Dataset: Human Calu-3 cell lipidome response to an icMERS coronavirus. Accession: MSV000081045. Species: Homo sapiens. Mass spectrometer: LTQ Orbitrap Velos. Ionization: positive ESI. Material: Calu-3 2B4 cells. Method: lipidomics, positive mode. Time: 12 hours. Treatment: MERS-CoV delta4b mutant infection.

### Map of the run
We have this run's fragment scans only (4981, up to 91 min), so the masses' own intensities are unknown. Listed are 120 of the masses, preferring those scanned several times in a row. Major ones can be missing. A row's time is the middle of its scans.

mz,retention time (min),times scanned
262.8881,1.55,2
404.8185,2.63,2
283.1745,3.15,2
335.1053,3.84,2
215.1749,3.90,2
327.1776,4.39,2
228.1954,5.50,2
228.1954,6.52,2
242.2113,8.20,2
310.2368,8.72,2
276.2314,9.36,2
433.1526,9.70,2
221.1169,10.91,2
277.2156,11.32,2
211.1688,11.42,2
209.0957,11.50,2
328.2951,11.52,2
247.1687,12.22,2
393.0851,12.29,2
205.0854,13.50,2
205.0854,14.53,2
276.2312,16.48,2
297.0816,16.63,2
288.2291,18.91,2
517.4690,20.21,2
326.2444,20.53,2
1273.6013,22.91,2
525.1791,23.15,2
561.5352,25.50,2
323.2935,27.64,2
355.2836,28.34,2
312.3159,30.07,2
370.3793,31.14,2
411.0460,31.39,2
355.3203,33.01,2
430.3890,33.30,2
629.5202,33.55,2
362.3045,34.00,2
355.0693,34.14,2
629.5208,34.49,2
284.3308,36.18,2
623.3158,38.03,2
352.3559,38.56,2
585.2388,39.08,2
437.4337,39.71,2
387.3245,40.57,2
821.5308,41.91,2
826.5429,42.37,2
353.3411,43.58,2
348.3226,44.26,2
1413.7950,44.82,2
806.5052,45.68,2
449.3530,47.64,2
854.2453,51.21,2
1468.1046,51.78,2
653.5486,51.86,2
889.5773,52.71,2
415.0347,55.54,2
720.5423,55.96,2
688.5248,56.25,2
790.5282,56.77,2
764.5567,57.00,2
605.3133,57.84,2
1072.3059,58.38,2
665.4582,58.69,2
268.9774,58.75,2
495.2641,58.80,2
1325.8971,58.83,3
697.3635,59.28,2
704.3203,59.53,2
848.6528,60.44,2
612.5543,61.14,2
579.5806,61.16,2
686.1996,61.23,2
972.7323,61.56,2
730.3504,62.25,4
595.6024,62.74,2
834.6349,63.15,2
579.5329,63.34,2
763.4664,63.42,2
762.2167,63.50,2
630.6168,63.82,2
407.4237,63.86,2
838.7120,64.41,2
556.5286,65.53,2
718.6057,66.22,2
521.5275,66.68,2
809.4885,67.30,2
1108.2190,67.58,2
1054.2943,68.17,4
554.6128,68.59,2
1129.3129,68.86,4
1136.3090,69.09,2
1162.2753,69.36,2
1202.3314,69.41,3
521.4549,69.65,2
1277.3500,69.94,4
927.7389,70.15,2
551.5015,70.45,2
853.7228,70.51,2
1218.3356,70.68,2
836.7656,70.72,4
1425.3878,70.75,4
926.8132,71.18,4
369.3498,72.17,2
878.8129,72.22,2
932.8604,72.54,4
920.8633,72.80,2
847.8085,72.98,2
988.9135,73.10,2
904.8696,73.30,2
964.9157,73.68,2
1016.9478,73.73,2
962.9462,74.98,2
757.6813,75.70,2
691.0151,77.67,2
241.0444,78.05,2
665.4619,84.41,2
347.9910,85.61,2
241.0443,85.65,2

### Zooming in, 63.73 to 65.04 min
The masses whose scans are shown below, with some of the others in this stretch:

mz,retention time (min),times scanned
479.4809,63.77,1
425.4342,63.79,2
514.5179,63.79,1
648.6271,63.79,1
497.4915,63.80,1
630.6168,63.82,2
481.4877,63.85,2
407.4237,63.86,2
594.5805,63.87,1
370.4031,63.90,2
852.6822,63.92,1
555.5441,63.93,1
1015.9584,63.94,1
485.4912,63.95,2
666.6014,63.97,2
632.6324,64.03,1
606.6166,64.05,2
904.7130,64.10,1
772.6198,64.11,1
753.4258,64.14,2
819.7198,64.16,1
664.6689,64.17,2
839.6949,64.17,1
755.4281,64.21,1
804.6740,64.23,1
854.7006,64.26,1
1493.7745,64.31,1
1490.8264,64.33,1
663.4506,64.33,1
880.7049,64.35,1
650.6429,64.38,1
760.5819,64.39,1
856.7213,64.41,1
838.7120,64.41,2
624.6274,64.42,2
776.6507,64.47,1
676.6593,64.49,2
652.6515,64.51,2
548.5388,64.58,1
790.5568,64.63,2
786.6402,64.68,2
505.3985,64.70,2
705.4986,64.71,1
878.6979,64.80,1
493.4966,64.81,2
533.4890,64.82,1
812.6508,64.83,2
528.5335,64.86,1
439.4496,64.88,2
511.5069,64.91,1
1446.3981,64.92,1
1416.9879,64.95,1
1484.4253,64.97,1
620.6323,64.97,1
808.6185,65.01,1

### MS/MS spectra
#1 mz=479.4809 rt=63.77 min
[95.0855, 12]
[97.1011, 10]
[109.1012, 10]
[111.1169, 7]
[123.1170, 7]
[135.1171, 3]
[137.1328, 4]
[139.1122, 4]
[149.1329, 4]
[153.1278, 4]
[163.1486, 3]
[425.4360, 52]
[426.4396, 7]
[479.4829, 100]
Tentative composition C32H63O2+.
Assigned peaks:
  m/z 479.4829 C32H63O2+ precursor
  m/z 425.4360 C28H57O2+ (C4H6 lost)
  m/z 163.1486 C12H19+
  m/z 153.1278 C10H17O+
  m/z 149.1329 C11H17+
  m/z 139.1122 C9H15O+
  m/z 137.1328 C10H17+
  m/z 135.1171 C10H15+
  m/z 123.1170 C9H15+
  m/z 111.1169 C8H15+
  m/z 109.1012 C8H13+
  m/z 97.1011 C7H13+
  m/z 95.0855 C7H11+

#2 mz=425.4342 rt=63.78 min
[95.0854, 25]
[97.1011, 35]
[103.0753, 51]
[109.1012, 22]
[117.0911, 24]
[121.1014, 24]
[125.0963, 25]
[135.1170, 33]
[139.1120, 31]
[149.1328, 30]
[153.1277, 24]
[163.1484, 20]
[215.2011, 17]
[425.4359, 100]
Ion formula C28H57O2+; adduct and structure open.
Assigned peaks:
  m/z 425.4359 C28H57O2+ precursor
  m/z 215.2011 C13H27O2+
  m/z 163.1484 C12H19+
  m/z 153.1277 C10H17O+
  m/z 149.1328 C11H17+
  m/z 139.1120 C9H15O+
  m/z 135.1170 C10H15+
  m/z 125.0963 C8H13O+
  m/z 121.1014 C9H13+
  m/z 117.0911 C6H13O2+
  m/z 109.1012 C8H13+
  m/z 103.0753 C5H11O2+
  m/z 97.1011 C7H13+
  m/z 95.0854 C7H11+

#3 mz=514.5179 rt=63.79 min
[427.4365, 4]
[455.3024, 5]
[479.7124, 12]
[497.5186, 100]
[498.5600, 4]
Tentative composition C32H68NO3+.

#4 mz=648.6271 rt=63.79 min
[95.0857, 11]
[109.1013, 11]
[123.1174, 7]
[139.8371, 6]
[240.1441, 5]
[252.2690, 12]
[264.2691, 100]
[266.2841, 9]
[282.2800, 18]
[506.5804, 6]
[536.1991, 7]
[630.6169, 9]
Level 3: Cer 18:1;O2/24:1 | C42H81NO3 | [M+H]+.
Assigned peaks:
  m/z 630.6169 C42H80NO2+ (H2O lost)
  m/z 282.2800 C18H36NO+
  m/z 266.2841 C18H36N+
  m/z 264.2691 C18H34N+
  m/z 252.2690 C17H34N+
  m/z 123.1174 C9H15+
  m/z 109.1013 C8H13+
  m/z 95.0857 C7H11+

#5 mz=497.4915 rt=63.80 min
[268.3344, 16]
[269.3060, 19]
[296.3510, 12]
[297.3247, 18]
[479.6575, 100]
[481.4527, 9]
Tentative composition C32H65O3+. A better scan would help confirm this.

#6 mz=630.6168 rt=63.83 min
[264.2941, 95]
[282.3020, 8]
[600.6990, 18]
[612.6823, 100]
Elutes with scan 4, and the two masses fit one molecule, C42H81NO3, as [M+H]+ there and [M+H-H2O]+ here. The ion is then C42H80NO2+.

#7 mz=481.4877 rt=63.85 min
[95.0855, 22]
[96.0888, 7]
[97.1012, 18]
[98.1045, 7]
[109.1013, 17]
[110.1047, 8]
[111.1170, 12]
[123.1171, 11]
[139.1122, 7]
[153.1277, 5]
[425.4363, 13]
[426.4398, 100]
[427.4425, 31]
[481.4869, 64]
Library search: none. No confident formula. Low-mass fragments fit 153.1277 C10H17O+, 139.1122 C9H15O+, 123.1171 C9H15+, 111.1170 C8H15+, 109.1013 C8H13+, 97.1012 C7H13+, 95.0855 C7H11+.

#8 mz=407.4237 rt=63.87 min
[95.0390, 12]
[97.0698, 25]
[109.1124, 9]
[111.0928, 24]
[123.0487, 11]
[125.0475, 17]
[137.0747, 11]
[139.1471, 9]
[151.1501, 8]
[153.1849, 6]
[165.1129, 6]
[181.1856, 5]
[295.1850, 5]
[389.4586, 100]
Ion formula C28H55O+; adduct and structure open. A better scan would help confirm this. Much of the strong signal is not assigned to this ion.

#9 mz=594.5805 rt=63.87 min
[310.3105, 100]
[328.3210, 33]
C38H76NO3+; most likely C38H75NO3 as [M+H]+. No structure assigned.
Candidates for C38H75NO3 [M+H]+, with the chance of each:
  2-(octadecanoylamino)ethyl octadecanoate, CCCCCCCCCCCCCCCCCC(=O)NCCOC(=O)CCCCCCCCCCCCCCCCC (0.18)
  N-(2-hydroxyethyl)-N-octadecanoyloctadecanamide, CCCCCCCCCCCCCCCCCC(=O)N(CCO)C(=O)CCCCCCCCCCCCCCCCC (0.03)
  other (0.79)
Assigned peaks:
  m/z 328.3210 C20H42NO2+
  m/z 310.3105 C20H40NO+

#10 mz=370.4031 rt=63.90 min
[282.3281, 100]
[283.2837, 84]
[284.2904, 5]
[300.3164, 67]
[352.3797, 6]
Ion formula C24H52NO+; adduct and structure open. A better scan would help confirm this. Much of the strong signal is not assigned to this ion.

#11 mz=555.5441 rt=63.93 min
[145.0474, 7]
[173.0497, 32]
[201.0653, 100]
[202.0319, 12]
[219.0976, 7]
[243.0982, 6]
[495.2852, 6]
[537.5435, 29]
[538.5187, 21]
Tentative composition C34H71N2O3+.

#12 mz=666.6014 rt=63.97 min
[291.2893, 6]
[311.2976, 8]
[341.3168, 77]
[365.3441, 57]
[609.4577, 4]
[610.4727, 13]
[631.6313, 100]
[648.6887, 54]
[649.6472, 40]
Ion formula C41H80NO5+; adduct and structure open. A better scan would help confirm this. Much of the strong signal is not assigned to this ion.

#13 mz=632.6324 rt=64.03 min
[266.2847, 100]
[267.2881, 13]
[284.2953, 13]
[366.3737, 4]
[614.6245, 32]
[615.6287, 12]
Ion formula C42H82NO2+; adduct and structure open.
Assigned peaks:
  m/z 614.6245 C42H80NO+ (H2O lost)
  m/z 366.3737 C24H48NO+
  m/z 284.2953 C18H38NO+
  m/z 266.2847 C18H36N+

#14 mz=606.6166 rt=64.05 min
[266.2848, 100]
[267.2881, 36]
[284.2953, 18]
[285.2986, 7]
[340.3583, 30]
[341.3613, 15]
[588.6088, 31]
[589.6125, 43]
C40H80NO2+; most likely C40H79NO2 as [M+H]+. No structure assigned.
Assigned peaks:
  m/z 588.6088 C40H78NO+ (H2O lost)
  m/z 340.3583 C22H46NO+
  m/z 284.2953 C18H38NO+
  m/z 266.2848 C18H36N+

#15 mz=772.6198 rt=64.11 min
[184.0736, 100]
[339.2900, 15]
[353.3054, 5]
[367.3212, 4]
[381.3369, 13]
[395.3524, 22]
ether phosphatidylcholine; PC O-36:2; C44H86NO7P; [M+H]+.
Assigned peaks:
  m/z 395.3524 C25H47O3+
  m/z 381.3369 C24H45O3+
  m/z 367.3212 C23H43O3+
  m/z 353.3054 C22H41O3+
  m/z 339.2900 C21H39O3+
  m/z 184.0736 C5H15NO4P+

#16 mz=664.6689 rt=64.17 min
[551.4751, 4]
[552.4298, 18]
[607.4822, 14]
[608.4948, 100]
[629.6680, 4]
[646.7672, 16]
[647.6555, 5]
Likely inorganic or metal-containing ion.

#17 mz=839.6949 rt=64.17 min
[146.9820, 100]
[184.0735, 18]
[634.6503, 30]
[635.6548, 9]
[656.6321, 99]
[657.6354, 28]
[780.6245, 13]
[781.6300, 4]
C47H97N2NaO6P+; most likely C47H97N2O6P as [M+Na]+. No structure assigned. Likely class: Sphingolipids.
Assigned peaks:
  m/z 780.6245 C44H88NNaO6P+ (C3H9N lost)
  m/z 634.6503 C42H84NO2+
  m/z 146.9820 C2H5NaO4P+

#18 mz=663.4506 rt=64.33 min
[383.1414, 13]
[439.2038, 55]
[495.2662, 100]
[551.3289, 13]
[M+H]+ of C42H63O4P; probably Tris(2,4-di-tert-butylphenyl)phosphate, CC(C)(C)c1ccc(OP(=O)(Oc2ccc(C(C)(C)C)cc2C(C)(C)C)Oc2ccc(C(C)(C)C)cc2C(C)(C)C)c(C(C)(C)C)c1 or a near isomer. Likely class: Organic phosphoric acids and derivatives.
Candidates for C42H63O4P [M+H]+, with the chance of each:
  Tris(2,4-di-tert-butylphenyl)phosphate, CC(C)(C)c1ccc(OP(=O)(Oc2ccc(C(C)(C)C)cc2C(C)(C)C)Oc2ccc(C(C)(C)C)cc2C(C)(C)C)c(C(C)(C)C)c1 (0.43)
  tris(3,5-ditert-butylphenyl) phosphate, CC(C)(C)c1cc(OP(=O)(Oc2cc(C(C)(C)C)cc(C(C)(C)C)c2)Oc2cc(C(C)(C)C)cc(C(C)(C)C)c2)cc(C(C)(C)C)c1 (0.03)
  other (0.54)
Assigned peaks:
  m/z 551.3289 C34H48O4P+ (C8H16 lost)
  m/z 495.2662 C30H40O4P+ (C12H24 lost)
  m/z 439.2038 C26H32O4P+
  m/z 383.1414 C22H24O4P+

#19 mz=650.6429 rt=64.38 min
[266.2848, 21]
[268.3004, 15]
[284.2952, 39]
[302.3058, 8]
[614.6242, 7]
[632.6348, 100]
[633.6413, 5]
A weak lead: Cer 42:1;O2, C42H83NO3, [M+H]+.
Assigned peaks:
  m/z 632.6348 C42H82NO2+ (H2O lost)
  m/z 614.6242 C42H80NO+ (2 H2O lost)
  m/z 302.3058 C18H40NO2+
  m/z 284.2952 C18H38NO+
  m/z 268.3004 C18H38N+
  m/z 266.2848 C18H36N+

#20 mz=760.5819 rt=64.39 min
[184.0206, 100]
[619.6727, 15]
Ion formula C42H83NO8P+; adduct and structure open. A better scan would help confirm this.

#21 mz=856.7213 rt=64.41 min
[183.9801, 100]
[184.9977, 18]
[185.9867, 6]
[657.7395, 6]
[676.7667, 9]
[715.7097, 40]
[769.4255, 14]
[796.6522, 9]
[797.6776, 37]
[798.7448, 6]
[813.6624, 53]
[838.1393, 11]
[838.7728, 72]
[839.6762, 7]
Tentative composition C50H98NO9+. A better scan would help confirm this. Much of the strong signal is not assigned to this ion.

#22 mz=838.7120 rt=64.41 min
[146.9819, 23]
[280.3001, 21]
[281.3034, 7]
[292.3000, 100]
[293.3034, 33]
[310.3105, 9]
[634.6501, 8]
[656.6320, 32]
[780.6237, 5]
A weak lead: HexCer 44:2;O2, C50H95NO8, [M+H]+.
Assigned peaks:
  m/z 634.6501 C42H84NO2+
  m/z 310.3105 C20H40NO+
  m/z 292.3000 C20H38N+
  m/z 280.3001 C19H38N+

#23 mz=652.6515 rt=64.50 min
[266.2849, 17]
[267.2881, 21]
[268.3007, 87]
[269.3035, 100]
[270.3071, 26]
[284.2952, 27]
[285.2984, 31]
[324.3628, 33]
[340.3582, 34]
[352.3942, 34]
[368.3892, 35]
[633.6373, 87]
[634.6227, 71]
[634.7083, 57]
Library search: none. No confident formula.

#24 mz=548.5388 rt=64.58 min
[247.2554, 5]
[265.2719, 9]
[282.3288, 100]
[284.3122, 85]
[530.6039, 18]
Ion formula C36H70NO2+; adduct and structure open. A better scan would help confirm this.

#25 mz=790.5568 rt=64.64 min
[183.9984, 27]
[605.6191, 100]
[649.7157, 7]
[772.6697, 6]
Ion formula C42H81NO10P+; adduct and structure open. A better scan would help confirm this.

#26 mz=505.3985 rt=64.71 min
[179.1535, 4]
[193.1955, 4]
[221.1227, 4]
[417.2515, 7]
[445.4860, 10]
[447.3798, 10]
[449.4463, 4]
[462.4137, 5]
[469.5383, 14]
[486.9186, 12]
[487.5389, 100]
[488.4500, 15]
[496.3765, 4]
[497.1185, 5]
Tentative composition C30H53N2O4+. A better scan would help confirm this.

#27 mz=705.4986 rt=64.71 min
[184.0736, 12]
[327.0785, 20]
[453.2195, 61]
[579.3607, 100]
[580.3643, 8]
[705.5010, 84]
Tentative composition C42H70N2NaO3S+. A better scan would help confirm this.
Assigned peaks:
  m/z 705.5010 C42H70N2NaO3S+ precursor
  m/z 579.3607 C33H52N2NaO3S+ (C9H18 lost)
  m/z 453.2195 C24H34N2NaO3S+

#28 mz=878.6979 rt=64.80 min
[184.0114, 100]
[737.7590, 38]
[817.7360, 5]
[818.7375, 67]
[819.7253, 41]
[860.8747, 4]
Tentative composition C52H97NO7P+. A better scan would help confirm this.

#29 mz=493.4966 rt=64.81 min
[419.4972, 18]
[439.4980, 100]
Tentative composition C33H65O2+. A better scan would help confirm this. Much of the strong signal is not assigned to this ion.

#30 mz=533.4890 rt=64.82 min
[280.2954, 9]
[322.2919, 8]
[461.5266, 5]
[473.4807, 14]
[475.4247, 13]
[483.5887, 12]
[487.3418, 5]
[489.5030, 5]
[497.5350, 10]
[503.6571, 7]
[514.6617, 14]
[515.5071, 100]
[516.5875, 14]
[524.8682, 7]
Tentative composition C33H66NaO3+. This ion alone may not settle the call.

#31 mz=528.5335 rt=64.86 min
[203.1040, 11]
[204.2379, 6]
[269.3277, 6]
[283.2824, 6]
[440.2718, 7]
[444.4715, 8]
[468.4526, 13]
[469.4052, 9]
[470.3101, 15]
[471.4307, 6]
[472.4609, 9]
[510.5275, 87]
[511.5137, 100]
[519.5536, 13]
Tentative composition C33H70NO3+.

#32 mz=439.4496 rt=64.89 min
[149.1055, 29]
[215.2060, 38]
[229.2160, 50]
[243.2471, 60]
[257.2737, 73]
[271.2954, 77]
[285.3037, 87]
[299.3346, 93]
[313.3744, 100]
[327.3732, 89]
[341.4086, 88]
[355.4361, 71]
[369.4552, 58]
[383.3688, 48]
Ion formula C29H59O2+; adduct and structure open. A better scan would help confirm this. Much of the strong signal is not assigned to this ion.

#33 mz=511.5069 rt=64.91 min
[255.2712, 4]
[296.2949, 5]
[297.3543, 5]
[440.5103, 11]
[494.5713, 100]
Ion formula C33H67O3+; adduct and structure open. A better scan would help confirm this.

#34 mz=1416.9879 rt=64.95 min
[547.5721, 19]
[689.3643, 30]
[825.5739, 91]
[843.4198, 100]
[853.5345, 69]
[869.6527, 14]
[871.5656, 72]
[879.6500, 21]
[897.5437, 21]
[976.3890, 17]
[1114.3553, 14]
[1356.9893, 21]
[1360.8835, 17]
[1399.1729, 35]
Tentative composition C77H144NO17P2+. Much of the strong signal is not assigned to this ion.

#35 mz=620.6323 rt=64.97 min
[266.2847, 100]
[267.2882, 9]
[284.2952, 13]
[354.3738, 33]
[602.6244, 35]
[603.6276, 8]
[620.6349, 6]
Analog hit: Cer 40:1;O2 | [M+H]+ | delta -1.9793 | +CH2 -O. Likely C41H81NO2, observed as [M+H]+. The scaffold is a hypothesis.
Assigned peaks:
  m/z 620.6349 C41H82NO2+ precursor
  m/z 602.6244 C41H80NO+ (H2O lost)
  m/z 354.3738 C23H48NO+
  m/z 284.2952 C18H38NO+
  m/z 266.2847 C18H36N+

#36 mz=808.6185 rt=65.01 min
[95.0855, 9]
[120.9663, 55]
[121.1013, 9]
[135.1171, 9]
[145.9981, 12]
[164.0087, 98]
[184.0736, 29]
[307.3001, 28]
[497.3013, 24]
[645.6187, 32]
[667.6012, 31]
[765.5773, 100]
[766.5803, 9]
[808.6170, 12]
Tentative composition C47H87NO7P+. Likely class: Glycerophospholipids.
Assigned peaks:
  m/z 808.6170 C47H87NO7P+ precursor
  m/z 765.5773 C45H82O7P+ (C2H5N lost)
  m/z 667.6012 C45H79O3+ (C2H8NO4P lost)
  m/z 645.6187 C43H81O3+ (C4H6NO4P lost)
  m/z 497.3013 C27H46O6P+
  m/z 307.3001 C21H39O+
  m/z 184.0736 C5H15NO4P+
  m/z 135.1171 C10H15+
  m/z 121.1013 C9H13+
  m/z 95.0855 C7H11+

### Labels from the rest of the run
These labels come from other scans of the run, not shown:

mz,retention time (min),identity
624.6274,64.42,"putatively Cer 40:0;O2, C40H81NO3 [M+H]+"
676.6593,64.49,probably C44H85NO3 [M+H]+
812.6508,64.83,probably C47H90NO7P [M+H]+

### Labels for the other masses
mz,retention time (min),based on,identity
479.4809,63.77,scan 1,tentatively C32H63O2+
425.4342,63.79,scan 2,C28H57O2+
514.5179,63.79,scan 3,tentatively C32H68NO3+
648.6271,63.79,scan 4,"Cer 18:1;O2/24:1, C42H81NO3 [M+H]+"
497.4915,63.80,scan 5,tentatively C32H65O3+
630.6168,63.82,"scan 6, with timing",probably [M+H-H2O]+ of the molecule that gives 648.6271 (Cer 18:1;O2/24:1)
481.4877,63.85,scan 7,no label
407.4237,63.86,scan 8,probably C28H55O+ (the spectrum may be mixed)
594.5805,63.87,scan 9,probably C38H75NO3 [M+H]+
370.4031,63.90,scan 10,probably C24H52NO+ (the spectrum may be mixed)
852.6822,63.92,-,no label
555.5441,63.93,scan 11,tentatively C34H71N2O3+
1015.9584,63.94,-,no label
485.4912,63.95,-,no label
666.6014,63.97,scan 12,probably C41H80NO5+ (the spectrum may be mixed)
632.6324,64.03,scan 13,C42H82NO2+
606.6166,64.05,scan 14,probably C40H79NO2 [M+H]+
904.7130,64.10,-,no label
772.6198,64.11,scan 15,"PC O-36:2, C44H86NO7P [M+H]+"
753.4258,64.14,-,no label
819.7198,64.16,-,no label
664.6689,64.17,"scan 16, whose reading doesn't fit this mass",no label
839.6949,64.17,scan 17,probably C47H97N2O6P [M+Na]+
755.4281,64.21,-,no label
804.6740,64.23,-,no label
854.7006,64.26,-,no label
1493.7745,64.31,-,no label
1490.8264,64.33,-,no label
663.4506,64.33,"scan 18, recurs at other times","likely Tris(2,4-di-tert-butylphenyl)phosphate or an isomer, C42H63O4P [M+H]+, usually a lab contaminant (perhaps background, or a peak's tail)"
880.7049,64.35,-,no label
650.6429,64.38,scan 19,"tentatively Cer 42:1;O2, C42H83NO3 [M+H]+"
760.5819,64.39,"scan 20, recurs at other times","probably C42H83NO8P+ (perhaps background, or a peak's tail)"
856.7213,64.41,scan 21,tentatively C50H98NO9+ (the spectrum may be mixed)
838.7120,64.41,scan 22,"tentatively HexCer 44:2;O2, C50H95NO8 [M+H]+"
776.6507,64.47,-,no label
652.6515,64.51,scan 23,no label
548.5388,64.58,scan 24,probably C36H70NO2+
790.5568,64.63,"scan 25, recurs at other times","probably C42H81NO10P+ (perhaps background, or a peak's tail)"
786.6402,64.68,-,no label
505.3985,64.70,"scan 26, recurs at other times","tentatively C30H53N2O4+ (perhaps background, or a peak's tail)"
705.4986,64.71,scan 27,tentatively C42H70N2NaO3S+
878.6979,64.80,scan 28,tentatively C52H97NO7P+
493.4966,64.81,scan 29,tentatively C33H65O2+ (the spectrum may be mixed)
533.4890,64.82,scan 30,tentatively C33H66NaO3+
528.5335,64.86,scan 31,tentatively C33H70NO3+
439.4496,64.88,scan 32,probably C29H59O2+ (the spectrum may be mixed)
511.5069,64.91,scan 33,probably C33H67O3+
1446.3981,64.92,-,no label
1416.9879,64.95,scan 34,tentatively C77H144NO17P2+ (the spectrum may be mixed)
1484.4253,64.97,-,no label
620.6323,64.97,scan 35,probably C41H81NO2 [M+H]+
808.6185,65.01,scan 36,tentatively C47H87NO7P+

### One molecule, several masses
- At 63.79 min, 2 masses probably come from one molecule, Cer 18:1;O2/24:1 (C42H81NO3): 648.6271 [M+H]+ and 630.6168 [M+H-H2O]+.